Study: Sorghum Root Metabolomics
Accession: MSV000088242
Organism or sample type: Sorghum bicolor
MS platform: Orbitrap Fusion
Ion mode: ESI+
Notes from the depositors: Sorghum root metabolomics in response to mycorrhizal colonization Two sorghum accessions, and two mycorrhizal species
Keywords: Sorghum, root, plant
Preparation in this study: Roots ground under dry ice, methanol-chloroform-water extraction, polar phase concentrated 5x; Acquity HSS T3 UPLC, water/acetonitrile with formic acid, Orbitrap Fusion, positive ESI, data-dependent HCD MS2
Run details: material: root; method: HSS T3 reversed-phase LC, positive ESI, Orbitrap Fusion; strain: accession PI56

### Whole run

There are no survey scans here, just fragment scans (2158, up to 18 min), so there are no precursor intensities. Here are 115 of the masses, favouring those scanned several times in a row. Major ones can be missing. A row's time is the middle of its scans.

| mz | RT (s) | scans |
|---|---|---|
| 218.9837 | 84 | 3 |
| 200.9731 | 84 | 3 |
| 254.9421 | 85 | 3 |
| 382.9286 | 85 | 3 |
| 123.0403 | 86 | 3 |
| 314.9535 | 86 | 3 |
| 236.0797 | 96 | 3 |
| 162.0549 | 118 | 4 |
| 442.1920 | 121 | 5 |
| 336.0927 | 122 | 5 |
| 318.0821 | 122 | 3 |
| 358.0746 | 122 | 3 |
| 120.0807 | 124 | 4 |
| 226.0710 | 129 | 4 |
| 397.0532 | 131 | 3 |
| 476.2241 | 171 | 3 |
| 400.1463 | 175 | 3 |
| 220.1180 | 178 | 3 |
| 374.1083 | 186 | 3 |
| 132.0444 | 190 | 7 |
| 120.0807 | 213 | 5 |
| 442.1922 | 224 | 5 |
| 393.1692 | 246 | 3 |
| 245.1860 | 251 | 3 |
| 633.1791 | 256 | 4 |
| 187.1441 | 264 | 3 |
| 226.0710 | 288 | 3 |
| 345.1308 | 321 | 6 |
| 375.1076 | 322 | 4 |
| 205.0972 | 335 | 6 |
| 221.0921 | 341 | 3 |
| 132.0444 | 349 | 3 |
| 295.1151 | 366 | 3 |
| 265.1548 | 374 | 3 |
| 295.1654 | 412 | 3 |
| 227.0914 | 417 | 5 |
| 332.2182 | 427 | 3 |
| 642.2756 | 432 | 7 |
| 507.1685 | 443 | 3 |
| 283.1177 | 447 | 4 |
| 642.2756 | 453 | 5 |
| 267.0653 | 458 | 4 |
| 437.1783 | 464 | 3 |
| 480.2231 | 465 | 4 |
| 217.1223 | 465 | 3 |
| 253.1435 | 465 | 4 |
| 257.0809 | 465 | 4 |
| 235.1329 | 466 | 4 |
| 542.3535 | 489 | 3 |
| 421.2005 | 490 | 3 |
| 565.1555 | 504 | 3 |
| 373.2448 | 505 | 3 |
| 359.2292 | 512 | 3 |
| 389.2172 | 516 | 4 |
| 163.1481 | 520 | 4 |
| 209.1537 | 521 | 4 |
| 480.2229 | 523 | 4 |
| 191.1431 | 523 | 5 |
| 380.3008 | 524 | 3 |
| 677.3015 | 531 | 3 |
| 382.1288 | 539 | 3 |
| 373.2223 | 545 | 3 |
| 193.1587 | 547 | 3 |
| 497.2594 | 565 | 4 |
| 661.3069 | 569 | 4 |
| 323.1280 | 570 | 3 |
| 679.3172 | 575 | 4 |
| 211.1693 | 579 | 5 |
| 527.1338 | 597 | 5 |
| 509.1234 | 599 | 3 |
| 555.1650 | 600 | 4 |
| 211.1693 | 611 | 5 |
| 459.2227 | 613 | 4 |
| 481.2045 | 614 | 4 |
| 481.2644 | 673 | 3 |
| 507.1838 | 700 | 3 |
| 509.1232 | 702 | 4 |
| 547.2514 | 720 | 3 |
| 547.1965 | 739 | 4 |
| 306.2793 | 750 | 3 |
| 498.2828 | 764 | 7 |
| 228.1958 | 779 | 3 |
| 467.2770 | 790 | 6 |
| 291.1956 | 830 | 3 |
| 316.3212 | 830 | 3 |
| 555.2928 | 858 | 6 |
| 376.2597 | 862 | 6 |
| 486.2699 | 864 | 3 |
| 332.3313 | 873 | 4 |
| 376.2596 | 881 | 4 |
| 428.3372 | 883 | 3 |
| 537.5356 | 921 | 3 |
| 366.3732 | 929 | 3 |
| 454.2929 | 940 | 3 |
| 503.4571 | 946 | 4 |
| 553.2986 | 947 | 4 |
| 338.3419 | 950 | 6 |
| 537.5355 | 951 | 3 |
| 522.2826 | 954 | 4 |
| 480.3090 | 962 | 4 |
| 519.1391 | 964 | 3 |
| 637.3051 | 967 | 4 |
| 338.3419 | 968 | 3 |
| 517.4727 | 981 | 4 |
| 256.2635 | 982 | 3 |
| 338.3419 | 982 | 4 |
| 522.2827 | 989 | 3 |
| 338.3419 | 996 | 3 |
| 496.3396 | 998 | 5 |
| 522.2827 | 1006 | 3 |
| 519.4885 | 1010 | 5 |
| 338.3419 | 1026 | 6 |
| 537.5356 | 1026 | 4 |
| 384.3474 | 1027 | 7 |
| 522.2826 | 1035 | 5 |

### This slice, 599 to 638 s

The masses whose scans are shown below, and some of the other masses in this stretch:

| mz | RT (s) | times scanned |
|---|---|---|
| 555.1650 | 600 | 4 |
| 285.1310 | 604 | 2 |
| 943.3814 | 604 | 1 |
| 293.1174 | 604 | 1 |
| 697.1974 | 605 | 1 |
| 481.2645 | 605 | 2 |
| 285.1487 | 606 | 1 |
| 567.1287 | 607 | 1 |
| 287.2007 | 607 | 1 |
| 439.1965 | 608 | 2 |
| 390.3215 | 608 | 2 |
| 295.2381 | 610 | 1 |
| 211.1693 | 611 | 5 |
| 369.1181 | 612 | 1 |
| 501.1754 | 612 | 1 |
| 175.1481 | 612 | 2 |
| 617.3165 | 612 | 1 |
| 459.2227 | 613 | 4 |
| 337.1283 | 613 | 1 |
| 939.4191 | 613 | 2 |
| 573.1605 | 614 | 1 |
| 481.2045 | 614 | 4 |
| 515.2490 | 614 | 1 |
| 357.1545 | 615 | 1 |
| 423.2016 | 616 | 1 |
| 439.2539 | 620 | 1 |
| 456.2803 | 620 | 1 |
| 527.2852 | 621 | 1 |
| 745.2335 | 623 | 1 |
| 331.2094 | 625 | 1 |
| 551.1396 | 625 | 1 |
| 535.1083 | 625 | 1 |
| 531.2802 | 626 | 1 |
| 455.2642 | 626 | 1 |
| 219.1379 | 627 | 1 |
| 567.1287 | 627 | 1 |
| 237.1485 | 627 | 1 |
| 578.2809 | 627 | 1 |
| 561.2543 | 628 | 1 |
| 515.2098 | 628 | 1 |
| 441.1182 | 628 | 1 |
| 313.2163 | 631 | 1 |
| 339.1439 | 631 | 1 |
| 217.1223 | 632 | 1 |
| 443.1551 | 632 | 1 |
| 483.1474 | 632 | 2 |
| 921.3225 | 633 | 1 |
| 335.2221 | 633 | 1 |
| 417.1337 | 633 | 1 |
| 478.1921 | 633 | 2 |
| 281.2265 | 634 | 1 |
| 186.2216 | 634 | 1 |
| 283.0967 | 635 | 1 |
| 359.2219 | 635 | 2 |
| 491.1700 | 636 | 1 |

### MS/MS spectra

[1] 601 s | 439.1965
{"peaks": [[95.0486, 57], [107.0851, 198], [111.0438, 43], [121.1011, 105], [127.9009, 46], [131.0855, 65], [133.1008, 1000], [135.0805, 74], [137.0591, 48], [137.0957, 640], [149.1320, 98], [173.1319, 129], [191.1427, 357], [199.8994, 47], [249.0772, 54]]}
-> The ion is C22H31O9+.
Peak assignments:
m/z 95.0486 C6H7O+
m/z 107.0851 C8H11+
m/z 111.0438 C6H7O2+
m/z 121.1011 C9H13+
m/z 131.0855 C10H11+
m/z 133.1008 C10H13+
m/z 135.0805 C9H11O+
m/z 137.0591 C8H9O2+
m/z 137.0957 C9H13O+
m/z 149.1320 C11H17+
m/z 173.1319 C13H17+
m/z 191.1427 C13H19O+

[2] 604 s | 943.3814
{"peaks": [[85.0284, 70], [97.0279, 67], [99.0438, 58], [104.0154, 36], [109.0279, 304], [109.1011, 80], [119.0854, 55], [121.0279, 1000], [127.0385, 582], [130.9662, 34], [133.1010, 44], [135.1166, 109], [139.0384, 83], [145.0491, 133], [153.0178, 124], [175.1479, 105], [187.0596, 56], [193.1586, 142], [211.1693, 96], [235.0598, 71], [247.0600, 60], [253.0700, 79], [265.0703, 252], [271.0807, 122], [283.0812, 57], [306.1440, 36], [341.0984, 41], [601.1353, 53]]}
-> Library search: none. No formula scored well. Small ions: 145.0491 C6H9O4+, 139.0384 C7H7O3+, 135.1166 C10H15+, 127.0385 C6H7O3+, 119.0854 C9H11+, 109.1011 C8H13+, 109.0279 C6H5O2+, 99.0438 C5H7O2+, 97.0279 C5H5O2+, 85.0284 C4H5O2+.

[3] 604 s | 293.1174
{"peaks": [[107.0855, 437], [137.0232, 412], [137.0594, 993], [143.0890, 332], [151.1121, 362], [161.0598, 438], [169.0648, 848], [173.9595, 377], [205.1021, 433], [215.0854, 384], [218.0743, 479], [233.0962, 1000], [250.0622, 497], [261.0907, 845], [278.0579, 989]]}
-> The ion is C19H17O3+.
Peak assignments:
m/z 107.0855 C8H11+
m/z 137.0232 C7H5O3+
m/z 137.0594 C8H9O2+
m/z 161.0598 C10H9O2+
m/z 169.0648 C12H9O+
m/z 215.0854 C17H11+ (C2H6O3 lost)
m/z 233.0962 C17H13O+ (C2H4O2 lost)
m/z 250.0622 C16H10O3+•
m/z 261.0907 C18H13O2+ (CH4O lost)

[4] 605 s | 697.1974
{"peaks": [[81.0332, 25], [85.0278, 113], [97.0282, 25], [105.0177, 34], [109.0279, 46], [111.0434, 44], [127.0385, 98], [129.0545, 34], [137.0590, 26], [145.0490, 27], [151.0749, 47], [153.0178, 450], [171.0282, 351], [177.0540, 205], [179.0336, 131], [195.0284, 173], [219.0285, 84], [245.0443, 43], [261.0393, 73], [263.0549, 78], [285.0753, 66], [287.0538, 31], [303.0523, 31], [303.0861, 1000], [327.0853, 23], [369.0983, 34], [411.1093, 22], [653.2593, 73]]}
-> C31H37O18+; most likely C31H36O18 as [M+H]+. No structure assigned.
Peak assignments:
m/z 85.0278 C4H5O2+
m/z 109.0279 C6H5O2+
m/z 111.0434 C6H7O2+
m/z 127.0385 C6H7O3+
m/z 151.0749 C9H11O2+
m/z 153.0178 C7H5O4+
m/z 171.0282 C7H7O5+
m/z 177.0540 C10H9O3+
m/z 179.0336 C9H7O4+
m/z 195.0284 C9H7O5+
m/z 219.0285 C11H7O5+
m/z 245.0443 C13H9O5+
m/z 261.0393 C13H9O6+
m/z 263.0549 C13H11O6+
m/z 285.0753 C16H13O5+
m/z 303.0861 C16H15O6+

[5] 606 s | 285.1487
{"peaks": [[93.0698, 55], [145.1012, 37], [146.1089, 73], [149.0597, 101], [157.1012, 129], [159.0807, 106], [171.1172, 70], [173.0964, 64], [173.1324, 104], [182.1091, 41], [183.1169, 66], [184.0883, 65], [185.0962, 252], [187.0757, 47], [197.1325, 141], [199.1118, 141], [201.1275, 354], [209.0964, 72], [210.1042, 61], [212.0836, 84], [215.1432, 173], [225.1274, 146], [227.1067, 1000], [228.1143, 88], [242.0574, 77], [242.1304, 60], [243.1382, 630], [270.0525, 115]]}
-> The ion is C18H21O3+.
Peak assignments:
m/z 93.0698 C7H9+
m/z 149.0597 C9H9O2+
m/z 157.1012 C12H13+
m/z 159.0807 C11H11O+
m/z 173.0964 C12H13O+
m/z 173.1324 C13H17+
m/z 183.1169 C14H15+
m/z 185.0962 C13H13O+
m/z 197.1325 C15H17+ (C3H4O3 lost)
m/z 199.1118 C14H15O+ (C4H6O2 lost)
m/z 201.1275 C14H17O+ (C4H4O2 lost)
m/z 215.1432 C15H19O+ (C3H2O2 lost)
m/z 225.1274 C16H17O+ (C2H4O2 lost)
m/z 227.1067 C15H15O2+ (C3H6O lost)

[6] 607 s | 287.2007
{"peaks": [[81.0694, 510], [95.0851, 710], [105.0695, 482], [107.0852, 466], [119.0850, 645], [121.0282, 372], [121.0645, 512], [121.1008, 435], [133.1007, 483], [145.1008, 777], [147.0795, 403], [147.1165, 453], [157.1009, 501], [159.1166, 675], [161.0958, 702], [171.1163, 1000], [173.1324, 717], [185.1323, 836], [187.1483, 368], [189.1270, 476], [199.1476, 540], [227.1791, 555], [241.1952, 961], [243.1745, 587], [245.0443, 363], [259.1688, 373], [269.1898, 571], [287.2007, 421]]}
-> The ion is C19H27O2+.
Peak assignments:
m/z 81.0694 C6H9+
m/z 95.0851 C7H11+
m/z 105.0695 C8H9+
m/z 107.0852 C8H11+
m/z 119.0850 C9H11+
m/z 121.0282 C7H5O2+
m/z 121.0645 C8H9O+
m/z 121.1008 C9H13+
m/z 133.1007 C10H13+
m/z 145.1008 C11H13+
m/z 147.0795 C10H11O+
m/z 147.1165 C11H15+
m/z 157.1009 C12H13+
m/z 159.1166 C12H15+
m/z 161.0958 C11H13O+
m/z 171.1163 C13H15+
m/z 173.1324 C13H17+
m/z 185.1323 C14H17+
m/z 187.1483 C14H19+
m/z 189.1270 C13H17O+ (C6H10O lost)
m/z 199.1476 C15H19+ (C4H8O2 lost)
m/z 227.1791 C17H23+ (C2H4O2 lost)
m/z 241.1952 C18H25+ (CH2O2 lost)
m/z 259.1688 C17H23O2+ (C2H4 lost)
m/z 269.1898 C19H25O+ (H2O lost)
m/z 287.2007 precursor

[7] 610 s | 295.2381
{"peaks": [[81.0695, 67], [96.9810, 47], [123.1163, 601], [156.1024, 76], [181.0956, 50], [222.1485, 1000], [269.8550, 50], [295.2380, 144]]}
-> C17H31N2O2+; most likely C17H30N2O2 as [M+H]+. No structure assigned.
Structure candidates for C17H30N2O2 [M+H]+, most likely first:
CC1(C)CC(N2C(=O)CC(C(C)(C)C)C2=O)CC(C)(C)N1 7%
CCC(C)C1CC(=O)N(C2CC(C)(C)NC(C)(C)C2)C1=O 5%
CCCCC1CC(=O)N(C2CC(C)(C)NC(C)(C)C2)C1=O 4%
CC(C)CC1CC(=O)N(C2CC(C)(C)NC(C)(C)C2)C1=O 3%
none of these 81%
Peak assignments:
m/z 81.0695 C6H9+
m/z 123.1163 C9H15+
m/z 181.0956 C9H13N2O2+
m/z 222.1485 C13H20NO2+ (C4H11N lost)
m/z 295.2380 precursor

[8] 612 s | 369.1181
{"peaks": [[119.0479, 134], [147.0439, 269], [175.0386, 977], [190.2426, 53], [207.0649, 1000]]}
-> The ion is C17H21O9+.
Peak assignments:
m/z 119.0479 C8H7O+
m/z 147.0439 C9H7O2+
m/z 175.0386 C10H7O3+
m/z 207.0649 C11H11O4+

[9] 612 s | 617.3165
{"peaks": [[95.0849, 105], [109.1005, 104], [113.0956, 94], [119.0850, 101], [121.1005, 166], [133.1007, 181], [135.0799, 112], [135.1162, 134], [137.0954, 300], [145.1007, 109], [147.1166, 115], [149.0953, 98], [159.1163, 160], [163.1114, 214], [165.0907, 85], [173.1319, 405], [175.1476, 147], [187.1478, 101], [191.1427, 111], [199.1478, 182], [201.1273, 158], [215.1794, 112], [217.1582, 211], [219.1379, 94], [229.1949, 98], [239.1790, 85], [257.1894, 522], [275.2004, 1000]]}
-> The ion is C30H49O13+.
Peak assignments:
m/z 95.0849 C7H11+
m/z 109.1005 C8H13+
m/z 113.0956 C7H13O+
m/z 119.0850 C9H11+
m/z 121.1005 C9H13+
m/z 133.1007 C10H13+
m/z 135.0799 C9H11O+
m/z 135.1162 C10H15+
m/z 137.0954 C9H13O+
m/z 145.1007 C11H13+
m/z 147.1166 C11H15+
m/z 149.0953 C10H13O+
m/z 159.1163 C12H15+
m/z 163.1114 C11H15O+
m/z 165.0907 C10H13O2+
m/z 173.1319 C13H17+
m/z 175.1476 C13H19+
m/z 187.1478 C14H19+
m/z 191.1427 C13H19O+
m/z 199.1478 C15H19+
m/z 201.1273 C14H17O+
m/z 215.1794 C16H23+
m/z 217.1582 C15H21O+
m/z 219.1379 C14H19O2+
m/z 229.1949 C17H25+
m/z 239.1790 C18H23+
m/z 257.1894 C18H25O+
m/z 275.2004 C18H27O2+

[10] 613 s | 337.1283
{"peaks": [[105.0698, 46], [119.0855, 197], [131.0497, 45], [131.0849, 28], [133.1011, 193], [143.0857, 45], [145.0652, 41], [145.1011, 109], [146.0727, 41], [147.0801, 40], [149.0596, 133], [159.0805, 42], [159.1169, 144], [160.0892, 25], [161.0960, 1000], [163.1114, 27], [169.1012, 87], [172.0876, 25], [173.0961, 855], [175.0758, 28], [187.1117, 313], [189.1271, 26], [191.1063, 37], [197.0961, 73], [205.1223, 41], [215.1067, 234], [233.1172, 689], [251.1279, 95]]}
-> C17H21O7+; most likely C17H20O7 as [M+H]+. No structure assigned.
Peak assignments:
m/z 105.0698 C8H9+
m/z 119.0855 C9H11+
m/z 133.1011 C10H13+
m/z 143.0857 C11H11+
m/z 145.0652 C10H9O+
m/z 145.1011 C11H13+
m/z 149.0596 C9H9O2+
m/z 159.0805 C11H11O+
m/z 159.1169 C12H15+
m/z 161.0960 C11H13O+
m/z 169.1012 C13H13+
m/z 173.0961 C12H13O+
m/z 187.1117 C13H15O+
m/z 197.0961 C14H13O+
m/z 205.1223 C13H17O2+
m/z 215.1067 C14H15O2+
m/z 233.1172 C14H17O3+

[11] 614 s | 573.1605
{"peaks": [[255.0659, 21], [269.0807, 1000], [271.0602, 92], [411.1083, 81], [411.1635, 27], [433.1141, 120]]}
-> Best ion formula, uncertain: C28H29O13+.
Peak assignments:
m/z 269.0807 C16H13O4+

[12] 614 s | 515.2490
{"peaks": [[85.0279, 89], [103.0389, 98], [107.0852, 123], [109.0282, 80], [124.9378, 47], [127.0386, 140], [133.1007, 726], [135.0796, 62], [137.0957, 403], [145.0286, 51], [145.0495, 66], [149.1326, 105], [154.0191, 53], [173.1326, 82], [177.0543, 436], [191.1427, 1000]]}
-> The ion is C25H39O11+.
Peak assignments:
m/z 85.0279 C4H5O2+
m/z 103.0389 C4H7O3+
m/z 107.0852 C8H11+
m/z 109.0282 C6H5O2+
m/z 127.0386 C6H7O3+
m/z 133.1007 C10H13+
m/z 135.0796 C9H11O+
m/z 137.0957 C9H13O+
m/z 145.0286 C9H5O2+
m/z 145.0495 C6H9O4+
m/z 149.1326 C11H17+
m/z 173.1326 C13H17+
m/z 177.0543 C10H9O3+
m/z 191.1427 C13H19O+

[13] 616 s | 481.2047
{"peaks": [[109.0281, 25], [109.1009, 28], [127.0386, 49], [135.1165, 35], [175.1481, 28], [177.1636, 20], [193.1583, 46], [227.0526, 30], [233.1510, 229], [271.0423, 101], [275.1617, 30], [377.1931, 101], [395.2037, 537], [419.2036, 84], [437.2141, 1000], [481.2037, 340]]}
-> C22H34NaO10+; most likely C22H34O10 as [M+Na]+. No structure assigned.
Structure candidates for C22H34O10 [M+Na]+, most likely first:
CC1=CC(=O)CC(C)(C)C1CCC(C)OC1OC(COC(=O)CC(=O)O)C(O)C(O)C1O 35%
none of these 65%
Peak assignments:
m/z 127.0386 C6H7O3+
m/z 193.1583 C13H21O+
m/z 233.1510 C13H22NaO2+
m/z 271.0423 C9H12NaO8+
m/z 377.1931 C19H30NaO6+
m/z 395.2037 C19H32NaO7+ (C3H2O3 lost)
m/z 419.2036 C21H32NaO7+ (CH2O3 lost)
m/z 437.2141 C21H34NaO8+ (CO2 lost)
m/z 481.2037 precursor

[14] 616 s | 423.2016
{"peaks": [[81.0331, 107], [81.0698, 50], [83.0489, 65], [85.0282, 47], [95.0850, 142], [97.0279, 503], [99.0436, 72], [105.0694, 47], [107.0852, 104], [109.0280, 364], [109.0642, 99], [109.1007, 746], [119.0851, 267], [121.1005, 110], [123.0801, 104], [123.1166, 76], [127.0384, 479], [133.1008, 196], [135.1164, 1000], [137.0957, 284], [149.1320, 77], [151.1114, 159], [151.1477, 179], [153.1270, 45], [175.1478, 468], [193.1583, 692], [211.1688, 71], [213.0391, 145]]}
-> The ion is C22H31O8+.
Peak assignments:
m/z 81.0331 C5H5O+
m/z 81.0698 C6H9+
m/z 83.0489 C5H7O+
m/z 85.0282 C4H5O2+
m/z 95.0850 C7H11+
m/z 97.0279 C5H5O2+
m/z 99.0436 C5H7O2+
m/z 105.0694 C8H9+
m/z 107.0852 C8H11+
m/z 109.0280 C6H5O2+
m/z 109.0642 C7H9O+
m/z 109.1007 C8H13+
m/z 119.0851 C9H11+
m/z 121.1005 C9H13+
m/z 123.0801 C8H11O+
m/z 123.1166 C9H15+
m/z 127.0384 C6H7O3+
m/z 133.1008 C10H13+
m/z 135.1164 C10H15+
m/z 137.0957 C9H13O+
m/z 149.1320 C11H17+
m/z 151.1114 C10H15O+
m/z 151.1477 C11H19+
m/z 153.1270 C10H17O+
m/z 175.1478 C13H19+
m/z 193.1583 C13H21O+
m/z 211.1688 C13H23O2+
m/z 213.0391 C9H9O6+

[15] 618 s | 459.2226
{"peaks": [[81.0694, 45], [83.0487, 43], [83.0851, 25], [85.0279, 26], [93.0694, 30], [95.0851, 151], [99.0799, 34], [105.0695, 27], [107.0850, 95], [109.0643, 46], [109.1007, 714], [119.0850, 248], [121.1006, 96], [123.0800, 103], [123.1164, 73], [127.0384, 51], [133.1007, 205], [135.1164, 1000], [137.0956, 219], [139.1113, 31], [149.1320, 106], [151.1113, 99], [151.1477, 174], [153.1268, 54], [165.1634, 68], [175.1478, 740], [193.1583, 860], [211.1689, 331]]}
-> Comes out with scan 13, and together they fit one molecule, C22H34O10, as [M+Na]+ there and [M+H]+ here. Tentatively CC1=CC(=O)CC(C)(C)C1CCC(C)OC1OC(COC(=O)CC(=O)O)C(O)C(O)C1O or a related isomer (C22H34O10, [M+H]+).
Peak assignments:
m/z 81.0694 C6H9+
m/z 83.0487 C5H7O+
m/z 95.0851 C7H11+
m/z 107.0850 C8H11+
m/z 109.0643 C7H9O+
m/z 109.1007 C8H13+
m/z 119.0850 C9H11+
m/z 121.1006 C9H13+
m/z 123.0800 C8H11O+
m/z 123.1164 C9H15+
m/z 127.0384 C6H7O3+
m/z 133.1007 C10H13+
m/z 135.1164 C10H15+
m/z 137.0956 C9H13O+
m/z 149.1320 C11H17+
m/z 151.1113 C10H15O+
m/z 151.1477 C11H19+
m/z 153.1268 C10H17O+
m/z 165.1634 C12H21+
m/z 175.1478 C13H19+
m/z 193.1583 C13H21O+
m/z 211.1689 C13H23O2+

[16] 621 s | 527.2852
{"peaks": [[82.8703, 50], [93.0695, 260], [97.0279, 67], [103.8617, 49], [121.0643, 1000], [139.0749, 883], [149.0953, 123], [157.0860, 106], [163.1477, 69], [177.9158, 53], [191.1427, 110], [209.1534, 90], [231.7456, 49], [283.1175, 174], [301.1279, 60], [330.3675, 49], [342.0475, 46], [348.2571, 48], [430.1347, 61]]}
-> The ion is C27H43O10+.
Peak assignments:
m/z 93.0695 C7H9+
m/z 97.0279 C5H5O2+
m/z 121.0643 C8H9O+
m/z 139.0749 C8H11O2+
m/z 149.0953 C10H13O+
m/z 157.0860 C8H13O3+
m/z 163.1477 C12H19+
m/z 191.1427 C13H19O+
m/z 209.1534 C13H21O2+
m/z 283.1175 C14H19O6+
m/z 301.1279 C14H21O7+

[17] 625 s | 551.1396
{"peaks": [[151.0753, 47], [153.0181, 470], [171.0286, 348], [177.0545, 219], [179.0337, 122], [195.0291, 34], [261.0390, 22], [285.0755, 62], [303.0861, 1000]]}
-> C25H27O14+; most likely C25H26O14 as [M+H]+. No structure assigned. Class: Flavonoids.
Structure candidates for C25H26O14 [M+H]+, most likely first:
COc1ccc(C2CC(=O)c3c(O)cc(OC4OC(COC(=O)CC(=O)O)C(O)C(O)C4O)cc3O2)cc1O (in silico) 19%
none of these 81%
Peak assignments:
m/z 151.0753 C9H11O2+
m/z 153.0181 C7H5O4+
m/z 171.0286 C7H7O5+
m/z 177.0545 C10H9O3+
m/z 179.0337 C9H7O4+
m/z 285.0755 C16H13O5+
m/z 303.0861 C16H15O6+

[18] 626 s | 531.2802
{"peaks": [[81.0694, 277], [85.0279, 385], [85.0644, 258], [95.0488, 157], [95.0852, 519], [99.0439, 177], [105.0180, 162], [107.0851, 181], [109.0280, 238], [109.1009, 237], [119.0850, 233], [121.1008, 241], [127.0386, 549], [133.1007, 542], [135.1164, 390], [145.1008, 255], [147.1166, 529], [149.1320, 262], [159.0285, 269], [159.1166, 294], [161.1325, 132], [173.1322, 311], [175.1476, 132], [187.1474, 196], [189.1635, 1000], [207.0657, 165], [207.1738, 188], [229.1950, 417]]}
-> The ion is C26H43O11+.
Peak assignments:
m/z 81.0694 C6H9+
m/z 85.0279 C4H5O2+
m/z 85.0644 C5H9O+
m/z 95.0488 C6H7O+
m/z 95.0852 C7H11+
m/z 99.0439 C5H7O2+
m/z 105.0180 C3H5O4+
m/z 107.0851 C8H11+
m/z 109.0280 C6H5O2+
m/z 109.1009 C8H13+
m/z 119.0850 C9H11+
m/z 121.1008 C9H13+
m/z 127.0386 C6H7O3+
m/z 133.1007 C10H13+
m/z 135.1164 C10H15+
m/z 145.1008 C11H13+
m/z 147.1166 C11H15+
m/z 149.1320 C11H17+
m/z 159.0285 C6H7O5+
m/z 159.1166 C12H15+
m/z 161.1325 C12H17+
m/z 173.1322 C13H17+
m/z 175.1476 C13H19+
m/z 187.1474 C14H19+
m/z 189.1635 C14H21+
m/z 207.1738 C14H23O+
m/z 229.1950 C17H25+

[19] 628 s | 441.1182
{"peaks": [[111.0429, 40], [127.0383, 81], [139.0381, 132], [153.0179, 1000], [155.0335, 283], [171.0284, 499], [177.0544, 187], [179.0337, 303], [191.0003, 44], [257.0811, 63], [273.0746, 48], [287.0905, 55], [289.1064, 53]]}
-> The ion is C23H21O9+.
Peak assignments:
m/z 127.0383 C6H7O3+
m/z 139.0381 C7H7O3+
m/z 153.0179 C7H5O4+
m/z 155.0335 C7H7O4+
m/z 171.0284 C7H7O5+
m/z 177.0544 C10H9O3+
m/z 179.0337 C9H7O4+
m/z 273.0746 C15H13O5+
m/z 287.0905 C16H15O5+
m/z 289.1064 C16H17O5+

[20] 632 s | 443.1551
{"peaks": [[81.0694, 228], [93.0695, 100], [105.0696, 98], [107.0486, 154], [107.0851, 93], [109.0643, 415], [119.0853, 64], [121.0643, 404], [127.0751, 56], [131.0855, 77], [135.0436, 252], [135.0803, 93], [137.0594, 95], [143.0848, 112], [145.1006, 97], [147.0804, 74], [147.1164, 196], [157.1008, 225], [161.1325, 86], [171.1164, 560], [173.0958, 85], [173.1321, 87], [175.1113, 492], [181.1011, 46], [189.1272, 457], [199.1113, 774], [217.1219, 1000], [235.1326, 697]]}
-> Ion C20H27O11+; neutral C20H26O11, RDBE 8; structure open.
Peak assignments:
m/z 81.0694 C6H9+
m/z 93.0695 C7H9+
m/z 105.0696 C8H9+
m/z 107.0486 C7H7O+
m/z 107.0851 C8H11+
m/z 109.0643 C7H9O+
m/z 119.0853 C9H11+
m/z 121.0643 C8H9O+
m/z 127.0751 C7H11O2+
m/z 131.0855 C10H11+
m/z 135.0436 C8H7O2+
m/z 135.0803 C9H11O+
m/z 137.0594 C8H9O2+
m/z 143.0848 C11H11+
m/z 145.1006 C11H13+
m/z 147.0804 C10H11O+
m/z 147.1164 C11H15+
m/z 157.1008 C12H13+
m/z 161.1325 C12H17+
m/z 171.1164 C13H15+
m/z 173.0958 C12H13O+
m/z 173.1321 C13H17+
m/z 175.1113 C12H15O+
m/z 181.1011 C14H13+
m/z 189.1272 C13H17O+
m/z 199.1113 C14H15O+
m/z 217.1219 C14H17O2+
m/z 235.1326 C14H19O3+

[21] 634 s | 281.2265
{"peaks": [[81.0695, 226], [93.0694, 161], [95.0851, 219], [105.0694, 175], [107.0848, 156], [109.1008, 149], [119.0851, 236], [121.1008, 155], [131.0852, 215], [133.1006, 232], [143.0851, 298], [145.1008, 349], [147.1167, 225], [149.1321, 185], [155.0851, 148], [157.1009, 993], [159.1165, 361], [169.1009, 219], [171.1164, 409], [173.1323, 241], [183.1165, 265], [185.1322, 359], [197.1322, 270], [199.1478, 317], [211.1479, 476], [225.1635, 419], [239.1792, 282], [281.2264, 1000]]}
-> The ion is C21H29+.
Peak assignments:
m/z 81.0695 C6H9+
m/z 93.0694 C7H9+
m/z 95.0851 C7H11+
m/z 105.0694 C8H9+
m/z 107.0848 C8H11+
m/z 109.1008 C8H13+
m/z 119.0851 C9H11+
m/z 121.1008 C9H13+
m/z 131.0852 C10H11+
m/z 133.1006 C10H13+
m/z 143.0851 C11H11+
m/z 145.1008 C11H13+
m/z 147.1167 C11H15+
m/z 149.1321 C11H17+
m/z 155.0851 C12H11+
m/z 157.1009 C12H13+
m/z 159.1165 C12H15+
m/z 169.1009 C13H13+
m/z 171.1164 C13H15+
m/z 173.1323 C13H17+
m/z 183.1165 C14H15+ (C7H14 lost)
m/z 185.1322 C14H17+ (C7H12 lost)
m/z 197.1322 C15H17+ (C6H12 lost)
m/z 199.1478 C15H19+ (C6H10 lost)
m/z 211.1479 C16H19+ (C5H10 lost)
m/z 225.1635 C17H21+ (C4H8 lost)
m/z 239.1792 C18H23+ (C3H6 lost)
m/z 281.2264 precursor

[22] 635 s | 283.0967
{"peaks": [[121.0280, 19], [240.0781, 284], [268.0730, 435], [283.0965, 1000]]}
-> C17H15O4+; most likely C17H14O4 as [M+H]+. No structure assigned. Class: Flavonoids.
Peak assignments:
m/z 121.0280 C7H5O2+
m/z 240.0781 C15H12O3+•
m/z 268.0730 C16H12O4+•
m/z 283.0965 precursor

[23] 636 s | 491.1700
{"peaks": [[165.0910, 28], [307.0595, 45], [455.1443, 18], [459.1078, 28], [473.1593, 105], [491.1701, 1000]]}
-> Formula only (level 4): ion C19H21F2N10O4+; adduct uncertain.
Peak assignments:
m/z 455.1443 C19H18FN9O4+•
m/z 473.1593 C19H19F2N10O3+ (H2O lost)
m/z 491.1701 precursor

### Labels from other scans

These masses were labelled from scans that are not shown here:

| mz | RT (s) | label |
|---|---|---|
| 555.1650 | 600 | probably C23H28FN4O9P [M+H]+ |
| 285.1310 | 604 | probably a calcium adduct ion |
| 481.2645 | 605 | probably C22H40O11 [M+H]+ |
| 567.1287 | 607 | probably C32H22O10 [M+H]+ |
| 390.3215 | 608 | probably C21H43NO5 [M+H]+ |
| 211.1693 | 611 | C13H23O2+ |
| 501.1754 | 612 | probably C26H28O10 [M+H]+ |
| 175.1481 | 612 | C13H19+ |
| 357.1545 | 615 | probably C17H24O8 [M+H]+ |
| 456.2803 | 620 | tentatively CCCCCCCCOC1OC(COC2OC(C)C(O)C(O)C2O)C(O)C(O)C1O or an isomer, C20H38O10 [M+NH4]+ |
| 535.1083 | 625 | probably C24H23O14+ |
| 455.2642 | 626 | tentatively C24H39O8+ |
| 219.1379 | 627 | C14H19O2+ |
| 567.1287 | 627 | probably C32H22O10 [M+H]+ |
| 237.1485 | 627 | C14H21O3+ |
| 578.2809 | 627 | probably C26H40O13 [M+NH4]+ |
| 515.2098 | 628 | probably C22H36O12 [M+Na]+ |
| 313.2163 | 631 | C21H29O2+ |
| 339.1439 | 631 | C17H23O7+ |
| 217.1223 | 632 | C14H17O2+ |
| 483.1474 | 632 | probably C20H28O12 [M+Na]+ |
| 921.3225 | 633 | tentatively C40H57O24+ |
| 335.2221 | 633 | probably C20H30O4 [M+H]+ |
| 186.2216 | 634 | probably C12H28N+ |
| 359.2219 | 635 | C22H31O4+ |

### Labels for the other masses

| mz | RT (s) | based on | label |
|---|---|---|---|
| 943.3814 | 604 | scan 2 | unknown |
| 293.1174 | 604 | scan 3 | C19H17O3+ |
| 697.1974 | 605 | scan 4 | probably C31H36O18 [M+H]+ |
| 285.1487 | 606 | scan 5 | C18H21O3+ |
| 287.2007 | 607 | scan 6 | C19H27O2+ |
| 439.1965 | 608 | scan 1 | C22H31O9+ |
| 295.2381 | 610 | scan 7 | probably C17H30N2O2 [M+H]+ |
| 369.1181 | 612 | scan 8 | C17H21O9+ |
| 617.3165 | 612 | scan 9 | C30H49O13+ |
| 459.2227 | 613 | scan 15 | tentatively CC1=CC(=O)CC(C)(C)C1CCC(C)OC1OC(COC(=O)CC(=O)O)C(O)C(O)C1O or an isomer, C22H34O10 [M+H]+ |
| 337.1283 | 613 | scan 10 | probably C17H20O7 [M+H]+ |
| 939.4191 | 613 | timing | probably [2M+Na]+ of the molecule that gives 459.2227 (C22H34O10) |
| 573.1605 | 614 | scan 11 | tentatively C28H29O13+ |
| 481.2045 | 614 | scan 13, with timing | probably [M+Na]+ of the molecule that gives 459.2227 (C22H34O10) |
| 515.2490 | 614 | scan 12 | C25H39O11+ |
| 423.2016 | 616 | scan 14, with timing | probably [M+H-2H2O]+ of the molecule that gives 459.2227 (C22H34O10) |
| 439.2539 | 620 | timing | probably [M+H]+ of the molecule that gives 456.2803 (C20H38O10) |
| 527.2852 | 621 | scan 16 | C27H43O10+ |
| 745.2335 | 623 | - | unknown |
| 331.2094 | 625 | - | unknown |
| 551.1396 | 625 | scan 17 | probably C25H26O14 [M+H]+ |
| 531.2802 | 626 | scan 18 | C26H43O11+ |
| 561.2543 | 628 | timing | probably [M+H]+ of the molecule that gives 578.2809 (C26H40O13) |
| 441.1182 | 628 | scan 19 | C23H21O9+ |
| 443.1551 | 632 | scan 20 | C20H27O11+ |
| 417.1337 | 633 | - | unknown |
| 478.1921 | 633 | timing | probably [M+NH4]+ of the molecule that gives 483.1474 (C20H28O12) |
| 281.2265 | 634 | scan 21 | C21H29+ |
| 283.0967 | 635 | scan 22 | probably C17H14O4 [M+H]+ |
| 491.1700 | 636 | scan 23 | C19H21F2N10O4+ |

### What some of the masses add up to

- At 613 s, 4 masses probably come from one molecule, tentatively CC1=CC(=O)CC(C)(C)C1CCC(C)OC1OC(COC(=O)CC(=O)O)C(O)C(O)C1O or an isomer (C22H34O10): 459.2227 [M+H]+, 481.2045 [M+Na]+, 423.2016 [M+H-2H2O]+ and 939.4191 [2M+Na]+.
- At 620 s, 2 masses probably come from one molecule, tentatively CCCCCCCCOC1OC(COC2OC(C)C(O)C(O)C2O)C(O)C(O)C1O or an isomer (C20H38O10): 456.2803 [M+NH4]+ and 439.2539 [M+H]+.
- At 627 s, 2 masses probably come from one molecule, C26H40O13: 578.2809 [M+NH4]+ and 561.2543 [M+H]+.
- At 632 s, 2 masses probably come from one molecule, C20H28O12: 483.1474 [M+Na]+ and 478.1921 [M+NH4]+.